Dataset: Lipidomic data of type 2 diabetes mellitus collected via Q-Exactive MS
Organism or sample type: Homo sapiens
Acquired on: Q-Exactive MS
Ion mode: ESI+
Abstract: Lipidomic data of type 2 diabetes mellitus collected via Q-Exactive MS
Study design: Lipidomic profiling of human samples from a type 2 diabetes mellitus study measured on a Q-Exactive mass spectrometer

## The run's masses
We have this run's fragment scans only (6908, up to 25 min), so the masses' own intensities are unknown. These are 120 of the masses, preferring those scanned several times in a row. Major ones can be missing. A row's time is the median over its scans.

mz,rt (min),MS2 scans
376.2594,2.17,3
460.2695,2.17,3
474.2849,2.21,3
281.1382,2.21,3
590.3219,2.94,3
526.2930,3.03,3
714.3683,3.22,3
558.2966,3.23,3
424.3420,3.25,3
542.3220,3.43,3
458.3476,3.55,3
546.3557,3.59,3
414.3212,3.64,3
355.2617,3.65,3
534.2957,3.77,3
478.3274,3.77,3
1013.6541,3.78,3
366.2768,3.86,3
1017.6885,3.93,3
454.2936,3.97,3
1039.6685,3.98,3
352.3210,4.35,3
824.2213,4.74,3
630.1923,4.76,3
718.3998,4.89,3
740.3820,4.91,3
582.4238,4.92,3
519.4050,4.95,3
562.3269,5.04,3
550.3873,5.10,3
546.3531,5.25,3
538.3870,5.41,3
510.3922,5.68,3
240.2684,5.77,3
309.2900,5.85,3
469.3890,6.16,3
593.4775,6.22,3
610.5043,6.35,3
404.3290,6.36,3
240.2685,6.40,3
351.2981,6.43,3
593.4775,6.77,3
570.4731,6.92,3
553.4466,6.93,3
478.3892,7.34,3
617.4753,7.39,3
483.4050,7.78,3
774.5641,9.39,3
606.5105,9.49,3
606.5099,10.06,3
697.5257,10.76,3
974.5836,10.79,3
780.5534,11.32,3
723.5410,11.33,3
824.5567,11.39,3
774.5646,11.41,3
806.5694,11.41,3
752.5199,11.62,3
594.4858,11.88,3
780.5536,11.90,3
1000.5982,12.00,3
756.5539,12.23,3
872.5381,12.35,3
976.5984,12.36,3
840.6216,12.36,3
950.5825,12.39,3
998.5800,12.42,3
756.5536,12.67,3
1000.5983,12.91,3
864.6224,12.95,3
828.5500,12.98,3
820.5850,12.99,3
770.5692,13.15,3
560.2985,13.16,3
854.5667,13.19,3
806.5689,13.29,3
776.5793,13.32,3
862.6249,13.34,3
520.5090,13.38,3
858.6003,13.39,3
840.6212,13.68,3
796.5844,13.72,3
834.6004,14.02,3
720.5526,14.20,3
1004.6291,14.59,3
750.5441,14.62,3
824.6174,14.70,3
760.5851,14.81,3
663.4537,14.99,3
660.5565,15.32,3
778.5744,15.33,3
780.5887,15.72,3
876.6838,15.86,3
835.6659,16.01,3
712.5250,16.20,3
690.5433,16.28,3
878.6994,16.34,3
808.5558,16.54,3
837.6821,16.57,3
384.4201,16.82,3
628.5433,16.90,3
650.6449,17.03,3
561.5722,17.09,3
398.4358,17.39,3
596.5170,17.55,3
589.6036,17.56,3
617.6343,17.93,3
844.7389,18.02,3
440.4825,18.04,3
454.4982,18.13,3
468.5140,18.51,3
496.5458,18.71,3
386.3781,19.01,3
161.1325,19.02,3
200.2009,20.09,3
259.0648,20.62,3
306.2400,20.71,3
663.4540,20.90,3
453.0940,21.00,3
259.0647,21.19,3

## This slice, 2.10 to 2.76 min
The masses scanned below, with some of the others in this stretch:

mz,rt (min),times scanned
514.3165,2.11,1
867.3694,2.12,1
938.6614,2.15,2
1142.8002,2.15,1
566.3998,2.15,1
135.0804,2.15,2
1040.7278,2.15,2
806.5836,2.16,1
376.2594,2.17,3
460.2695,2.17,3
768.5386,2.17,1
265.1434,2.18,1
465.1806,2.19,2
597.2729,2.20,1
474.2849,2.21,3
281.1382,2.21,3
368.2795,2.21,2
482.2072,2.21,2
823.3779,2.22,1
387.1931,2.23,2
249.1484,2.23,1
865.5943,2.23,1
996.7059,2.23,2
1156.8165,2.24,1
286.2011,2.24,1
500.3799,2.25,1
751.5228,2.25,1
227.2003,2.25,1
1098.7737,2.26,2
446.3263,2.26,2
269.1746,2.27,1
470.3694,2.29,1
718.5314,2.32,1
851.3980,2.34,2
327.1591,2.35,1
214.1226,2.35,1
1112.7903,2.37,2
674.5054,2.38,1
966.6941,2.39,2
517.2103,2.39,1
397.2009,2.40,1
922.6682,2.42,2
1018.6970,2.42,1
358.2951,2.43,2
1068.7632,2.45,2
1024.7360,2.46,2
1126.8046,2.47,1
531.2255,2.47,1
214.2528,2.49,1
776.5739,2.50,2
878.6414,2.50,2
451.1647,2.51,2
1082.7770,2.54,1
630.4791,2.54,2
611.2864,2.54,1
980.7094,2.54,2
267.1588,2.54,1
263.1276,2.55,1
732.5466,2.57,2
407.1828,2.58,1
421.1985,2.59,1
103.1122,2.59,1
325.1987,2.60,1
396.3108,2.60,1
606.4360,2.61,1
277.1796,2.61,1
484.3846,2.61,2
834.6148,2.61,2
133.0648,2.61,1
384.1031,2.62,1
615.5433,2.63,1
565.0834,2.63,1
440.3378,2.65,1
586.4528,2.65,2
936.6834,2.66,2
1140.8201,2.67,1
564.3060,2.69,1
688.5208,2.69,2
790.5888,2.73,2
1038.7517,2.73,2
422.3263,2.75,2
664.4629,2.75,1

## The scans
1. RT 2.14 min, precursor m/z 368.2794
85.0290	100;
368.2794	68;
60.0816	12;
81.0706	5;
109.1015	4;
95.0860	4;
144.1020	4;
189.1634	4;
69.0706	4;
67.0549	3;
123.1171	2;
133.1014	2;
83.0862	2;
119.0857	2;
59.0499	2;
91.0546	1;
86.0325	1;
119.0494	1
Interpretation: Ion formula C21H38NO4+; adduct and structure open. Class: Fatty Acyls.
Peak assignments:
- 60.0816: C3H10N+
- 81.0706: C6H9+
- 85.0290: C4H5O2+
- 109.1015: C8H13+
- 368.2794: precursor

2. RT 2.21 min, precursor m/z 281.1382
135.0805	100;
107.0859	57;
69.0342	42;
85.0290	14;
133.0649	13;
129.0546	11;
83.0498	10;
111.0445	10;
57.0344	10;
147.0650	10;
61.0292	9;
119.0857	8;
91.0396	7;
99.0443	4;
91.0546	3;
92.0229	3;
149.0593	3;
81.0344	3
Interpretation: Ion formula C15H21O5+; adduct and structure open.
Peak assignments:
- 57.0344: C3H5O+
- 61.0292: C2H5O2+
- 69.0342: C4H5O+
- 83.0498: C5H7O+ (C10H14O4 lost)
- 85.0290: C4H5O2+ (C11H16O3 lost)
- 91.0396: C3H7O3+ (C12H14O2 lost)
- 107.0859: C8H11+ (C7H10O5 lost)
- 111.0445: C6H7O2+ (C9H14O3 lost)
- 119.0857: C9H11+ (C6H10O5 lost)
- 129.0546: C6H9O3+ (C9H12O2 lost)
- 133.0649: C9H9O+ (C6H12O4 lost)
- 135.0805: C9H11O+ (C6H10O4 lost)
- 147.0650: C6H11O4+ (C9H10O lost)
Chance of each structure for C15H22O6 [M+H-H2O]+:
- 0.27 Cc1ccc(C2OC(CO)C(O)C(C(O)CO)O2)cc1C
- 0.09 Cc1ccc(C2OCC(O)C(C(O)C(O)CO)O2)cc1C
- 0.07 Cc1ccc(C2OCC(O)C(C(O)C(O)CO)O2)c(C)c1
- 0.57 not listed

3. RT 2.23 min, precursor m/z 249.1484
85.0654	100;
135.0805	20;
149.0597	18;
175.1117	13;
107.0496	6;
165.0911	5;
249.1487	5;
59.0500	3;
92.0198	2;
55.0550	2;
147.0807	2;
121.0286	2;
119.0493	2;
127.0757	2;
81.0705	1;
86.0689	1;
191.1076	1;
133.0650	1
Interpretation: Ion formula C15H21O3+; adduct and structure open.
Peak assignments:
- 85.0654: C5H9O+ (C10H12O2 lost)
- 107.0496: C7H7O+ (C8H14O2 lost)
- 135.0805: C9H11O+ (C6H10O2 lost)
- 149.0597: C9H9O2+ (C6H12O lost)
- 165.0911: C10H13O2+ (C5H8O lost)
- 175.1117: C12H15O+ (C3H6O2 lost)
- 249.1487: precursor

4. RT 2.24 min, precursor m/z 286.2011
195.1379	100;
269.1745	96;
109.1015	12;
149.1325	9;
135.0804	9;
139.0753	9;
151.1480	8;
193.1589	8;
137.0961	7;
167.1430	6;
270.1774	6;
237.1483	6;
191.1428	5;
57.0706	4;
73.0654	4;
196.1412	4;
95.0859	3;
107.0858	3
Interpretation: Ion C15H28NO4+, likely [M+NH4]+ of C15H24O4; structure open.
Peak assignments:
- 109.1015: C8H13+ (C7H15NO4 lost)
- 135.0804: C9H11O+
- 137.0961: C9H13O+ (C6H15NO3 lost)
- 139.0753: C8H11O2+ (C7H17NO2 lost)
- 149.1325: C11H17+ (C4H11NO4 lost)
- 151.1480: C11H19+ (C4H9NO4 lost)
- 167.1430: C11H19O+ (C4H9NO3 lost)
- 191.1428: C13H19O+
- 193.1589: C13H21O+ (C2H7NO3 lost)
- 195.1379: C12H19O2+ (C3H9NO2 lost)

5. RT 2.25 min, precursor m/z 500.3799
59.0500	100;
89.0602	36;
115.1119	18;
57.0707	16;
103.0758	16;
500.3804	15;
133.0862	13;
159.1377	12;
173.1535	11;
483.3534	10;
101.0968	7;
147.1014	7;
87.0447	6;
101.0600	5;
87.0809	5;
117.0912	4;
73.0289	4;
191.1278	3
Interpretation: Ion C24H54NO9+, likely [M+NH4]+ of C24H50O9; structure open. Class: Organooxygen compounds.
Peak assignments:
- 57.0707: C4H9+
- 59.0500: C3H7O+
- 87.0447: C4H7O2+
- 87.0809: C5H11O+
- 89.0602: C4H9O2+
- 101.0600: C5H9O2+
- 101.0968: C6H13O+
- 103.0758: C5H11O2+
- 115.1119: C7H15O+
- 117.0912: C6H13O2+
- 133.0862: C6H13O3+
- 147.1014: C7H15O3+
- 159.1377: C9H19O2+
- 173.1535: C10H21O2+
- 483.3534: C24H51O9+ (NH3 lost)
- 500.3804: precursor

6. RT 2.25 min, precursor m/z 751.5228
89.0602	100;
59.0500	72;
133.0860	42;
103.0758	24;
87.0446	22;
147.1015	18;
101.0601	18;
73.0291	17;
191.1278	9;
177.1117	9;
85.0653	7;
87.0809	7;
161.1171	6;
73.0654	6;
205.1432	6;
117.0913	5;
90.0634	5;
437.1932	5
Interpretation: Fragments with one fitting formula: 133.0860 C6H13O3+, 117.0913 C6H13O2+, 103.0758 C5H11O2+, 101.0601 C5H9O2+, 89.0602 C4H9O2+, 87.0809 C5H11O+, 87.0446 C4H7O2+, 85.0653 C5H9O+, 73.0654 C4H9O+, 73.0291 C3H5O2+. Possible markers: 133.0860 (polyethylene glycol unit), 89.0602 (polyethylene glycol unit). No formula scored well. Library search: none.

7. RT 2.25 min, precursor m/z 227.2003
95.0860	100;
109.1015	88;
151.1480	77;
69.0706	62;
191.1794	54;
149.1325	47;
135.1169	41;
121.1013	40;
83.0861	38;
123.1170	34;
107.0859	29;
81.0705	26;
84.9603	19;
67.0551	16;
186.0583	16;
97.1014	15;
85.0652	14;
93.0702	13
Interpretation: Ion C14H27O2+, likely [M+H]+ of C14H26O2; structure open.
Peak assignments:
- 67.0551: C5H7+ (C9H20O2 lost)
- 69.0706: C5H9+ (C9H18O2 lost)
- 81.0705: C6H9+ (C8H18O2 lost)
- 83.0861: C6H11+ (C8H16O2 lost)
- 85.0652: C5H9O+ (C9H18O lost)
- 93.0702: C7H9+
- 95.0860: C7H11+ (C7H16O2 lost)
- 97.1014: C7H13+ (C7H14O2 lost)
- 107.0859: C8H11+
- 109.1015: C8H13+ (C6H14O2 lost)
- 121.1013: C9H13+
- 123.1170: C9H15+ (C5H12O2 lost)
- 149.1325: C11H17+
- 151.1480: C11H19+ (C3H8O2 lost)
- 191.1794: C14H23+ (2 H2O lost)

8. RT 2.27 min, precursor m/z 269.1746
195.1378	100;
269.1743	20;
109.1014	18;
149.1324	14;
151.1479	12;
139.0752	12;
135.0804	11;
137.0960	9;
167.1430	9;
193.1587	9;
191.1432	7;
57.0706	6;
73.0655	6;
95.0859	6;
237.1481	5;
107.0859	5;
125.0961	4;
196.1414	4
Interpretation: Appears at about the same time as scan 4, and the two masses fit one molecule, C15H24O4, as [M+NH4]+ there and [M+H]+ here. That would make the ion C15H25O4+.
Peak assignments:
- 57.0706: C4H9+
- 73.0655: C4H9O+ (C11H16O3 lost)
- 95.0859: C7H11+ (C8H14O4 lost)
- 107.0859: C8H11+ (C7H14O4 lost)
- 109.1014: C8H13+ (C7H12O4 lost)
- 125.0961: C8H13O+ (C7H12O3 lost)
- 135.0804: C9H11O+ (C6H14O3 lost)
- 137.0960: C9H13O+ (C6H12O3 lost)
- 139.0752: C8H11O2+ (C7H14O2 lost)
- 149.1324: C11H17+ (C4H8O4 lost)
- 151.1479: C11H19+ (C4H6O4 lost)
- 167.1430: C11H19O+ (C4H6O3 lost)
- 191.1432: C13H19O+ (C2H6O3 lost)
- 193.1587: C13H21O+ (C2H4O3 lost)
- 195.1378: C12H19O2+ (C3H6O2 lost)
- 269.1743: precursor

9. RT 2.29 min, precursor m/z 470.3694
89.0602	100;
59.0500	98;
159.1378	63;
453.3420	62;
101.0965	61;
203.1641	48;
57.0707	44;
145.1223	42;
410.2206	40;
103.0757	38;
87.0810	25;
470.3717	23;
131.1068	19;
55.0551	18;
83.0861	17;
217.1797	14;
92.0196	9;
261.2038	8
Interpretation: Ion C23H52NO8+, likely [M+NH4]+ of C23H48O8; structure open. Class: Organooxygen compounds.
Peak assignments:
- 55.0551: C4H7+
- 57.0707: C4H9+
- 59.0500: C3H7O+
- 83.0861: C6H11+
- 87.0810: C5H11O+
- 89.0602: C4H9O2+
- 101.0965: C6H13O+
- 103.0757: C5H11O2+
- 131.1068: C7H15O2+
- 145.1223: C8H17O2+
- 159.1378: C9H19O2+
- 203.1641: C11H23O3+
- 217.1797: C12H25O3+
- 470.3717: precursor
Chance of each structure for C23H48O8 [M+NH4]+:
- 0.08 CCCCOCCCOCCOCCOCCOCCOCCOCCOCCCC (in silico)
- 0.04 CCCCCOCCOCCOCCOCCOCCOCCOCCOCCCC
- 0.88 not listed

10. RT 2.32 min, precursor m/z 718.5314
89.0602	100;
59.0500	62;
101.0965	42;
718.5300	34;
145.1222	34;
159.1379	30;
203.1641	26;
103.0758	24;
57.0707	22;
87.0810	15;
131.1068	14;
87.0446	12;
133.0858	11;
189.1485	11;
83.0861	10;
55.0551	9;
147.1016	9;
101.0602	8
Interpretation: Ion C35H76NO13+, likely [M+NH4]+ of C35H72O13; structure open. Class: Organooxygen compounds.
Peak assignments:
- 55.0551: C4H7+
- 57.0707: C4H9+
- 59.0500: C3H7O+
- 83.0861: C6H11+
- 87.0446: C4H7O2+
- 87.0810: C5H11O+
- 89.0602: C4H9O2+
- 101.0602: C5H9O2+
- 101.0965: C6H13O+
- 103.0758: C5H11O2+
- 131.1068: C7H15O2+
- 133.0858: C6H13O3+
- 145.1222: C8H17O2+
- 147.1016: C7H15O3+
- 159.1379: C9H19O2+
- 189.1485: C10H21O3+
- 203.1641: C11H23O3+
- 718.5300: precursor

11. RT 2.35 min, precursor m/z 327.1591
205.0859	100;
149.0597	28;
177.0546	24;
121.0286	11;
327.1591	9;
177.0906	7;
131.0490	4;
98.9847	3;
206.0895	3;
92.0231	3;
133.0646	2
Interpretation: Ion C20H23O4+, likely [M+H]+ of C20H22O4; structure open.
Peak assignments:
- 121.0286: C7H5O2+
- 149.0597: C9H9O2+ (C11H14O2 lost)
- 177.0546: C10H9O3+ (C10H14O lost)
- 205.0859: C12H13O3+ (C8H10O lost)
- 327.1591: precursor
Chance of each structure for C20H22O4 [M+H]+:
- 0.21 CCOc1ccc(C(=O)CCC(=O)c2ccc(OCC)cc2)cc1 (in silico)
- 0.79 not listed

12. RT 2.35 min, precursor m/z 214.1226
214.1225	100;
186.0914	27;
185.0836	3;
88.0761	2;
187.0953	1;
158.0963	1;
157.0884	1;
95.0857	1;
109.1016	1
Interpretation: Ion C14H16NO+, likely [M+H]+ of C14H15NO; structure open.
Peak assignments:
- 88.0761: C4H10NO+ (C10H6 lost)
- 186.0914: C12H12NO+ (C2H4 lost)
- 214.1225: precursor

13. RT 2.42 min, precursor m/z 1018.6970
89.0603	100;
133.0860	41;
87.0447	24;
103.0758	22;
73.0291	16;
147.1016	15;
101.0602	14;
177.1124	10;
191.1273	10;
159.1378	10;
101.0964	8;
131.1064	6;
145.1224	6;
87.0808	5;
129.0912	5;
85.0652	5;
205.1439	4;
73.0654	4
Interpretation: Fragments with one fitting formula: 145.1224 C8H17O2+, 133.0860 C6H13O3+, 129.0912 C7H13O2+, 103.0758 C5H11O2+, 101.0964 C6H13O+, 101.0602 C5H9O2+, 89.0603 C4H9O2+, 87.0808 C5H11O+, 87.0447 C4H7O2+, 85.0652 C5H9O+, 73.0291 C3H5O2+. Possible markers: 133.0860 (polyethylene glycol unit), 89.0603 (polyethylene glycol unit). No formula scored well. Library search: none.

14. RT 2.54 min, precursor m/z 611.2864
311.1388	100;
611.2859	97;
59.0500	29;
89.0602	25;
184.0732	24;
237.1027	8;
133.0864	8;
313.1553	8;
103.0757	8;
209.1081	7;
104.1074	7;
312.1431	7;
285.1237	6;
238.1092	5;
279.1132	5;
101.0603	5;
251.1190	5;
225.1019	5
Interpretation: Ion formula C35H39N4O6+; adduct and structure open. A better scan would help confirm this.

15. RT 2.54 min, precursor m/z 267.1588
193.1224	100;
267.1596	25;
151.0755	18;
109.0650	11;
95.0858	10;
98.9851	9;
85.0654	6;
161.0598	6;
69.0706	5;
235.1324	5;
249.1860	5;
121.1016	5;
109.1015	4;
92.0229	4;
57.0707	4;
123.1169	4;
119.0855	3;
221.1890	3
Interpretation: Ion C15H23O4+, likely [M+H]+ of C15H22O4; structure open.
Peak assignments:
- 69.0706: C5H9+ (C10H14O4 lost)
- 85.0654: C5H9O+ (C10H14O3 lost)
- 95.0858: C7H11+ (C8H12O4 lost)
- 109.0650: C7H9O+ (C8H14O3 lost)
- 109.1015: C8H13+ (C7H10O4 lost)
- 121.1016: C9H13+ (C6H10O4 lost)
- 151.0755: C9H11O2+ (C6H12O2 lost)
- 193.1224: C12H17O2+ (C3H6O2 lost)
- 267.1596: precursor

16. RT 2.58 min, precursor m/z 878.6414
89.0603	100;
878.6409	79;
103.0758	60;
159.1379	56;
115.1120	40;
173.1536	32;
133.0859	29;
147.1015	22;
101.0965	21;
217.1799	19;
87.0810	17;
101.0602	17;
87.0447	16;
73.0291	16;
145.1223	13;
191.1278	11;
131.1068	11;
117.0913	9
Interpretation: Ion formula probably C43H92NO16+.
Peak assignments:
- 73.0291: C3H5O2+
- 87.0447: C4H7O2+
- 87.0810: C5H11O+
- 89.0603: C4H9O2+
- 101.0602: C5H9O2+
- 101.0965: C6H13O+
- 103.0758: C5H11O2+
- 115.1120: C7H15O+
- 117.0913: C6H13O2+
- 131.1068: C7H15O2+
- 133.0859: C6H13O3+
- 145.1223: C8H17O2+
- 147.1015: C7H15O3+
- 159.1379: C9H19O2+
- 173.1536: C10H21O2+
- 191.1278: C9H19O4+
- 217.1799: C12H25O3+
- 878.6409: precursor

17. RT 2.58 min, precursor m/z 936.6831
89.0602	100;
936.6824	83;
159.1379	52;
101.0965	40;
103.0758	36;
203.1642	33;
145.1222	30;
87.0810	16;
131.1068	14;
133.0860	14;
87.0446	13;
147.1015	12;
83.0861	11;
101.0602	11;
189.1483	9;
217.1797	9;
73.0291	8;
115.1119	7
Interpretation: Fragments with one fitting formula: 133.0860 C6H13O3+, 131.1068 C7H15O2+, 115.1119 C7H15O+, 103.0758 C5H11O2+, 101.0965 C6H13O+, 101.0602 C5H9O2+, 89.0602 C4H9O2+, 87.0810 C5H11O+, 87.0446 C4H7O2+, 83.0861 C6H11+, 73.0291 C3H5O2+. Possible markers: 89.0602 (polyethylene glycol unit). No formula scored well. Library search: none.

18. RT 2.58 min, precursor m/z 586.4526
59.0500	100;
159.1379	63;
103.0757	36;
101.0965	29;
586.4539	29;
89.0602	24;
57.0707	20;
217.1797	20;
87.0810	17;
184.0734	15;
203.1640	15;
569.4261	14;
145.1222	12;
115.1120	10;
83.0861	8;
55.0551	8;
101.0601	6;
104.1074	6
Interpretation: Ion C29H64NO10+, likely [M+NH4]+ of C29H60O10; structure open. Class: Organooxygen compounds.
Peak assignments:
- 55.0551: C4H7+
- 57.0707: C4H9+
- 59.0500: C3H7O+
- 83.0861: C6H11+
- 87.0810: C5H11O+
- 89.0602: C4H9O2+
- 101.0601: C5H9O2+
- 101.0965: C6H13O+
- 103.0757: C5H11O2+
- 115.1120: C7H15O+
- 145.1222: C8H17O2+
- 159.1379: C9H19O2+
- 203.1640: C11H23O3+
- 217.1797: C12H25O3+
- 569.4261: C29H61O10+ (NH3 lost)
- 586.4539: precursor

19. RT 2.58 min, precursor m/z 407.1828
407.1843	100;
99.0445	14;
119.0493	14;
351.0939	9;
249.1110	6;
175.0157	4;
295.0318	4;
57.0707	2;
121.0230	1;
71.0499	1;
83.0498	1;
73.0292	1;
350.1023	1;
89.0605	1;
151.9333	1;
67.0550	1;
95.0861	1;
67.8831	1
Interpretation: Fragments with one fitting formula: 99.0445 C5H7O2+, 95.0861 C7H11+, 89.0605 C4H9O2+, 83.0498 C5H7O+, 73.0292 C3H5O2+, 71.0499 C4H7O+, 67.0550 C5H7+. No formula scored well. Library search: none.

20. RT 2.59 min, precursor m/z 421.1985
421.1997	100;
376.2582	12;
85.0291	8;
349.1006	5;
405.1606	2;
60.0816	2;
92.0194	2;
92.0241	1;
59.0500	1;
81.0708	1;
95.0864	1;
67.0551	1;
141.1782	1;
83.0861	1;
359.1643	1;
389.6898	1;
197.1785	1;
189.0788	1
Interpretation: Fragments with one fitting formula: 92.0241 C4H2N3+, 85.0291 C4H5O2+, 83.0861 C6H11+. Possible markers: 85.0291 (the acylcarnitine marker). No formula scored well. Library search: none.

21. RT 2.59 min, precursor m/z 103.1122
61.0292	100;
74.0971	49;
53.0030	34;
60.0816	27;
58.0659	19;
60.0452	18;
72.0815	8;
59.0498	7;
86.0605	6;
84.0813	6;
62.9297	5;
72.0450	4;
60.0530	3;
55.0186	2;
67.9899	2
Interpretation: Fragments with one fitting formula: 74.0971 C4H12N+, 72.0815 C4H10N+, 59.0498 C3H7O+. No formula scored well. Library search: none.

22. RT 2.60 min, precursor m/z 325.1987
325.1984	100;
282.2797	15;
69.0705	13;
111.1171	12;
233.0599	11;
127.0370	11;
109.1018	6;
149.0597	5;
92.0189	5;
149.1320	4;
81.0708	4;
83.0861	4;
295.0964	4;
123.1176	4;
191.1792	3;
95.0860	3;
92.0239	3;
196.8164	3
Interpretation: Ion formula probably C16H30NaO5+.
Peak assignments:
- 69.0705: C5H9+
- 81.0708: C6H9+
- 83.0861: C6H11+
- 95.0860: C7H11+
- 109.1018: C8H13+
- 111.1171: C8H15+
- 123.1176: C9H15+
- 127.0370: C4H8NaO3+ (C12H22O2 lost)
- 149.0597: C9H9O2+
- 191.1792: C14H23+
- 325.1984: precursor

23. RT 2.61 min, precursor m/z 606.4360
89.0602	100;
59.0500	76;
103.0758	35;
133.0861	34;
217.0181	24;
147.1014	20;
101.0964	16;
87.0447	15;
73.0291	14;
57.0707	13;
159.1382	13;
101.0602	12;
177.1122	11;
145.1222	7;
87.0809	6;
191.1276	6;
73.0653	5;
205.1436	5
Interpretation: Ion formula probably C35H60NO7+.
Peak assignments:
- 57.0707: C4H9+
- 59.0500: C3H7O+
- 73.0291: C3H5O2+
- 73.0653: C4H9O+
- 87.0447: C4H7O2+
- 87.0809: C5H11O+
- 101.0602: C5H9O2+
- 101.0964: C6H13O+
- 103.0758: C5H11O2+
- 145.1222: C8H17O2+
- 147.1014: C7H15O3+
- 159.1382: C9H19O2+
- 191.1276: C9H19O4+
- 205.1436: C10H21O4+

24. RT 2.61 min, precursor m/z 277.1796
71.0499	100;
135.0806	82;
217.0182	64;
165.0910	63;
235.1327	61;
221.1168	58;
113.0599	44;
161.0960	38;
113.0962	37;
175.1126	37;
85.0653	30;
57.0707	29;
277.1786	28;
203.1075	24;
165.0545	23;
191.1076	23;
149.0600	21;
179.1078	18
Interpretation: Ion C17H25O3+, likely [M+H]+ of C17H24O3; structure open.
Peak assignments:
- 57.0707: C4H9+
- 71.0499: C4H7O+
- 85.0653: C5H9O+ (C12H16O2 lost)
- 113.0599: C6H9O2+ (C11H16O lost)
- 113.0962: C7H13O+ (C10H12O2 lost)
- 135.0806: C9H11O+ (C8H14O2 lost)
- 149.0600: C9H9O2+ (C8H16O lost)
- 161.0960: C11H13O+ (C6H12O2 lost)
- 165.0545: C9H9O3+ (C8H16 lost)
- 165.0910: C10H13O2+ (C7H12O lost)
- 175.1126: C12H15O+ (C5H10O2 lost)
- 179.1078: C11H15O2+ (C6H10O lost)
- 191.1076: C12H15O2+ (C5H10O lost)
- 203.1075: C13H15O2+ (C4H10O lost)
- 235.1327: C14H19O3+ (C3H6 lost)
- 277.1786: precursor

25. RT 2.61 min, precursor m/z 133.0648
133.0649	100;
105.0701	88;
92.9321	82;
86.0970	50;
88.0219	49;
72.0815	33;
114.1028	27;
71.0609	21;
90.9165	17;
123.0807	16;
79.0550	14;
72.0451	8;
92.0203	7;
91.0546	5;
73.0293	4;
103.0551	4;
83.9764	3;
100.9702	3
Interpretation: Neutral losses: CO to 105.0701. Fragments with one fitting formula: 105.0701 C8H9+, 91.0546 C7H7+, 86.0970 C5H12N+, 79.0550 C6H7+, 72.0815 C4H10N+. Possible markers: 86.0970 (leucine or isoleucine immonium). No formula scored well. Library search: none.

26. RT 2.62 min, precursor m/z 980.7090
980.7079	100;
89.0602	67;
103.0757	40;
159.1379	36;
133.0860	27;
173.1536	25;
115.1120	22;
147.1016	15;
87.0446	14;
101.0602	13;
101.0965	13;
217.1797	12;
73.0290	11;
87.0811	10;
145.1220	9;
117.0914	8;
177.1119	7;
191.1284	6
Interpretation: Fragments with one fitting formula: 147.1016 C7H15O3+, 133.0860 C6H13O3+, 117.0914 C6H13O2+, 115.1120 C7H15O+, 103.0757 C5H11O2+, 101.0965 C6H13O+, 101.0602 C5H9O2+, 89.0602 C4H9O2+, 87.0811 C5H11O+, 87.0446 C4H7O2+, 73.0290 C3H5O2+. Possible markers: 133.0860 (polyethylene glycol unit), 89.0602 (polyethylene glycol unit). No formula scored well. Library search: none.

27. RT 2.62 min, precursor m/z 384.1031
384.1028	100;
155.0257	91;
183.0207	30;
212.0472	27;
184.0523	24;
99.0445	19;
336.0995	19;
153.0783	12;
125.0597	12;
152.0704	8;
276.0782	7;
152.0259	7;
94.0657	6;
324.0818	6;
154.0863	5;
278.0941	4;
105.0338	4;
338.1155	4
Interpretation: Ion C18H23ClNO4S+, likely [M+H]+ of C18H22ClNO4S; structure open. Class: Carboxylic acids and derivatives.
Peak assignments:
- 94.0657: C6H8N+
- 99.0445: C5H7O2+
- 105.0338: C7H5O+
- 125.0597: C7H9O2+
- 152.0259: C8H7ClN+
- 152.0704: C8H10NO2+
- 153.0783: C8H11NO2+•
- 154.0863: C8H12NO2+
- 155.0257: C8H8ClO+
- 183.0207: C9H8ClO2+
- 184.0523: C9H11ClNO+
- 212.0472: C10H11ClNO2+ (C8H12O2S lost)
- 338.1155: C17H21ClNO4+ (CH2S lost)
- 384.1028: precursor

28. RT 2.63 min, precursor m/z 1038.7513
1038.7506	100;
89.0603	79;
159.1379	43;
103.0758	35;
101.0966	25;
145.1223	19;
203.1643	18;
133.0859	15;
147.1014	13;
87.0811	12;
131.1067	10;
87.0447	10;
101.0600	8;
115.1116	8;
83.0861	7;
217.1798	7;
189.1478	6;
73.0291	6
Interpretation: Ion formula probably C51H108NO19+.
Peak assignments:
- 73.0291: C3H5O2+
- 83.0861: C6H11+
- 87.0447: C4H7O2+
- 87.0811: C5H11O+
- 89.0603: C4H9O2+
- 101.0600: C5H9O2+
- 101.0966: C6H13O+
- 103.0758: C5H11O2+
- 115.1116: C7H15O+
- 131.1067: C7H15O2+
- 133.0859: C6H13O3+
- 145.1223: C8H17O2+
- 147.1014: C7H15O3+
- 159.1379: C9H19O2+
- 203.1643: C11H23O3+
- 217.1798: C12H25O3+
- 1038.7506: precursor

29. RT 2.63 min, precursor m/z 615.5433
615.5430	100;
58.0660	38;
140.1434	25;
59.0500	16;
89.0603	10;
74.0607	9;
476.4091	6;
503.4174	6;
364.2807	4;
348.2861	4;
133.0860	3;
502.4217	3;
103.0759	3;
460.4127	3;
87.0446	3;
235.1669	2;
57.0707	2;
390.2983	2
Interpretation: Fragments with one fitting formula: 140.1434 C9H18N+, 133.0860 C6H13O3+, 103.0759 C5H11O2+, 89.0603 C4H9O2+, 87.0446 C4H7O2+, 74.0607 C3H8NO+. Possible markers: 89.0603 (polyethylene glycol unit). No formula scored well. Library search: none.

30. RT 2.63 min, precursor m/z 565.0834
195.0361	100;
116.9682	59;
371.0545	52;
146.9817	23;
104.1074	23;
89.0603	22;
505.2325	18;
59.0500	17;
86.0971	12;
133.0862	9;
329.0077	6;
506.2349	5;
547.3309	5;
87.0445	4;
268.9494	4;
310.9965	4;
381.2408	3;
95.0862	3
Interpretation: Fragments with one fitting formula: 133.0862 C6H13O3+, 104.1074 C5H14NO+, 89.0603 C4H9O2+, 86.0971 C5H12N+. Possible markers: 104.1074 (choline), 89.0603 (polyethylene glycol unit). No formula scored well. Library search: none.

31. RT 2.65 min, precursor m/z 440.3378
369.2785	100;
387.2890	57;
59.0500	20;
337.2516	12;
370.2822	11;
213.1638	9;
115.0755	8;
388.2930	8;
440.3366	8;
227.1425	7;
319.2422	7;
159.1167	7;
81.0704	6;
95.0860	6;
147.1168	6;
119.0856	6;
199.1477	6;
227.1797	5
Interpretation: Ion formula C25H46NO5+; adduct and structure open.

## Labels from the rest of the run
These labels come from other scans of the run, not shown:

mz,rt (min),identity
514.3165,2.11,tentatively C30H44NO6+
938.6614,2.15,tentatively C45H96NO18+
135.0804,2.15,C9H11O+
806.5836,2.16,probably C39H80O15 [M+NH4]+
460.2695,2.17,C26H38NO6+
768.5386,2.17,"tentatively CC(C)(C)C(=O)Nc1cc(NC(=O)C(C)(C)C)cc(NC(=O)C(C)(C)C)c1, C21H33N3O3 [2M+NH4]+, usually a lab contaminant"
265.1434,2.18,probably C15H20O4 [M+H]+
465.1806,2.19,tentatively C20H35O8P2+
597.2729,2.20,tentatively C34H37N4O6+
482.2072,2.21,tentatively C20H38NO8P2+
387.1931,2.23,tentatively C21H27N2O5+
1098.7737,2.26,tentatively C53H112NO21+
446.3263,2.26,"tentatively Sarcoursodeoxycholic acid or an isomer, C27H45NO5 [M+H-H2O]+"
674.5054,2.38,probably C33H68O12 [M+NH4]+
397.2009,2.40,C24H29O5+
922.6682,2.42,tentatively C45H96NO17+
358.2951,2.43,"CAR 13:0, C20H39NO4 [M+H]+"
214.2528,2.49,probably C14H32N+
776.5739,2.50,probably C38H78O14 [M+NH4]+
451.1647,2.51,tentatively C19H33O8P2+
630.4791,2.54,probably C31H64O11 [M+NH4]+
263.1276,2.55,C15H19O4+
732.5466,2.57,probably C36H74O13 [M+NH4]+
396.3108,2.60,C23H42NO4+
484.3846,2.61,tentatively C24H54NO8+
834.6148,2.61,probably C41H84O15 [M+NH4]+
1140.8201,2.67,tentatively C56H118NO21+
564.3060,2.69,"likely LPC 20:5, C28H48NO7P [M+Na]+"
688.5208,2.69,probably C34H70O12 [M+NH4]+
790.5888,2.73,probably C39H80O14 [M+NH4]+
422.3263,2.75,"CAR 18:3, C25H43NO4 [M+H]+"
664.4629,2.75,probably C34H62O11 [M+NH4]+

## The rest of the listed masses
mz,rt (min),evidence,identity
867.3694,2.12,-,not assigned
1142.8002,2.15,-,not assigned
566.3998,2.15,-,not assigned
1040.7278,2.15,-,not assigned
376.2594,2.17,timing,"probably [M+H]+ of the molecule that gives 768.5386 (C21H33N3O3), usually a lab contaminant"
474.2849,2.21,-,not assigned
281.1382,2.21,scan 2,C15H21O5+
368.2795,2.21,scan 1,C21H38NO4+
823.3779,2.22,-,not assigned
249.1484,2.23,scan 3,C15H21O3+
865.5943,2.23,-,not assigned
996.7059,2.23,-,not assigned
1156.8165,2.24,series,"probably a PEG-type polymer or detergent, in a series with steps of C2H4O"
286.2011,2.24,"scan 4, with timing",probably [M+NH4]+ of the molecule that gives 269.1746 (C15H24O4)
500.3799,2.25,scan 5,probably C24H50O9 [M+NH4]+
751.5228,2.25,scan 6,not assigned
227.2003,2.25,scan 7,probably C14H26O2 [M+H]+
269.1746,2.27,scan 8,probably C15H24O4 [M+H]+
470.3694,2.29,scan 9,probably C23H48O8 [M+NH4]+
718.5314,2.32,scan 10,probably C35H72O13 [M+NH4]+
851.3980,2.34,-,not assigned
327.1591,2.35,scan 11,probably C20H22O4 [M+H]+
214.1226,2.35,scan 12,probably C14H15NO [M+H]+
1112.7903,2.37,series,"probably a PEG-type polymer or detergent, in a series with steps of C2H4O"
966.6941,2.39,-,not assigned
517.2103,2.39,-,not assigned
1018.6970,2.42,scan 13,not assigned
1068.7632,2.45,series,"probably a PEG-type polymer or detergent, in a series with steps of C2H4O"
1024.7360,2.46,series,"probably a PEG-type polymer or detergent, in a series with steps of C2H4O"
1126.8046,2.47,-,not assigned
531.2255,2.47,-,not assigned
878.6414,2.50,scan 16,tentatively C43H92NO16+
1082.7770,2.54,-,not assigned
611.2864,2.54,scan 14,probably C35H39N4O6+
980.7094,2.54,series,"probably a PEG-type polymer or detergent, in a series with steps of C2H4O"
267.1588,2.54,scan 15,probably C15H22O4 [M+H]+
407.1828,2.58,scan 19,not assigned
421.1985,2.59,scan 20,not assigned
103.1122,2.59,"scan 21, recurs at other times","not assigned (perhaps background, or a peak's tail)"
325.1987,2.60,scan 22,tentatively C16H30NaO5+
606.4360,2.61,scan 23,tentatively C35H60NO7+
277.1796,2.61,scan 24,probably C17H24O3 [M+H]+
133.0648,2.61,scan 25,not assigned
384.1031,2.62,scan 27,probably C18H22ClNO4S [M+H]+
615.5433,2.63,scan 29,not assigned
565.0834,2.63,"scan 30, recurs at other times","not assigned (perhaps background, or a peak's tail)"
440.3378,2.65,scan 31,probably C25H46NO5+
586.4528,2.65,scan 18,probably C29H60O10 [M+NH4]+
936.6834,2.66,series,"probably a PEG-type polymer or detergent, in a series with steps of C2H4O"
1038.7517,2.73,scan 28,tentatively C51H108NO19+

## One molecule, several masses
- At 2.17 min, 2 masses probably come from one molecule, tentatively CC(C)(C)C(=O)Nc1cc(NC(=O)C(C)(C)C)cc(NC(=O)C(C)(C)C)c1 (C21H33N3O3), usually a lab contaminant: 768.5386 [2M+NH4]+ and 376.2594 [M+H]+.
- At 2.27 min, 2 masses probably come from one molecule, C15H24O4: 269.1746 [M+H]+ and 286.2011 [M+NH4]+.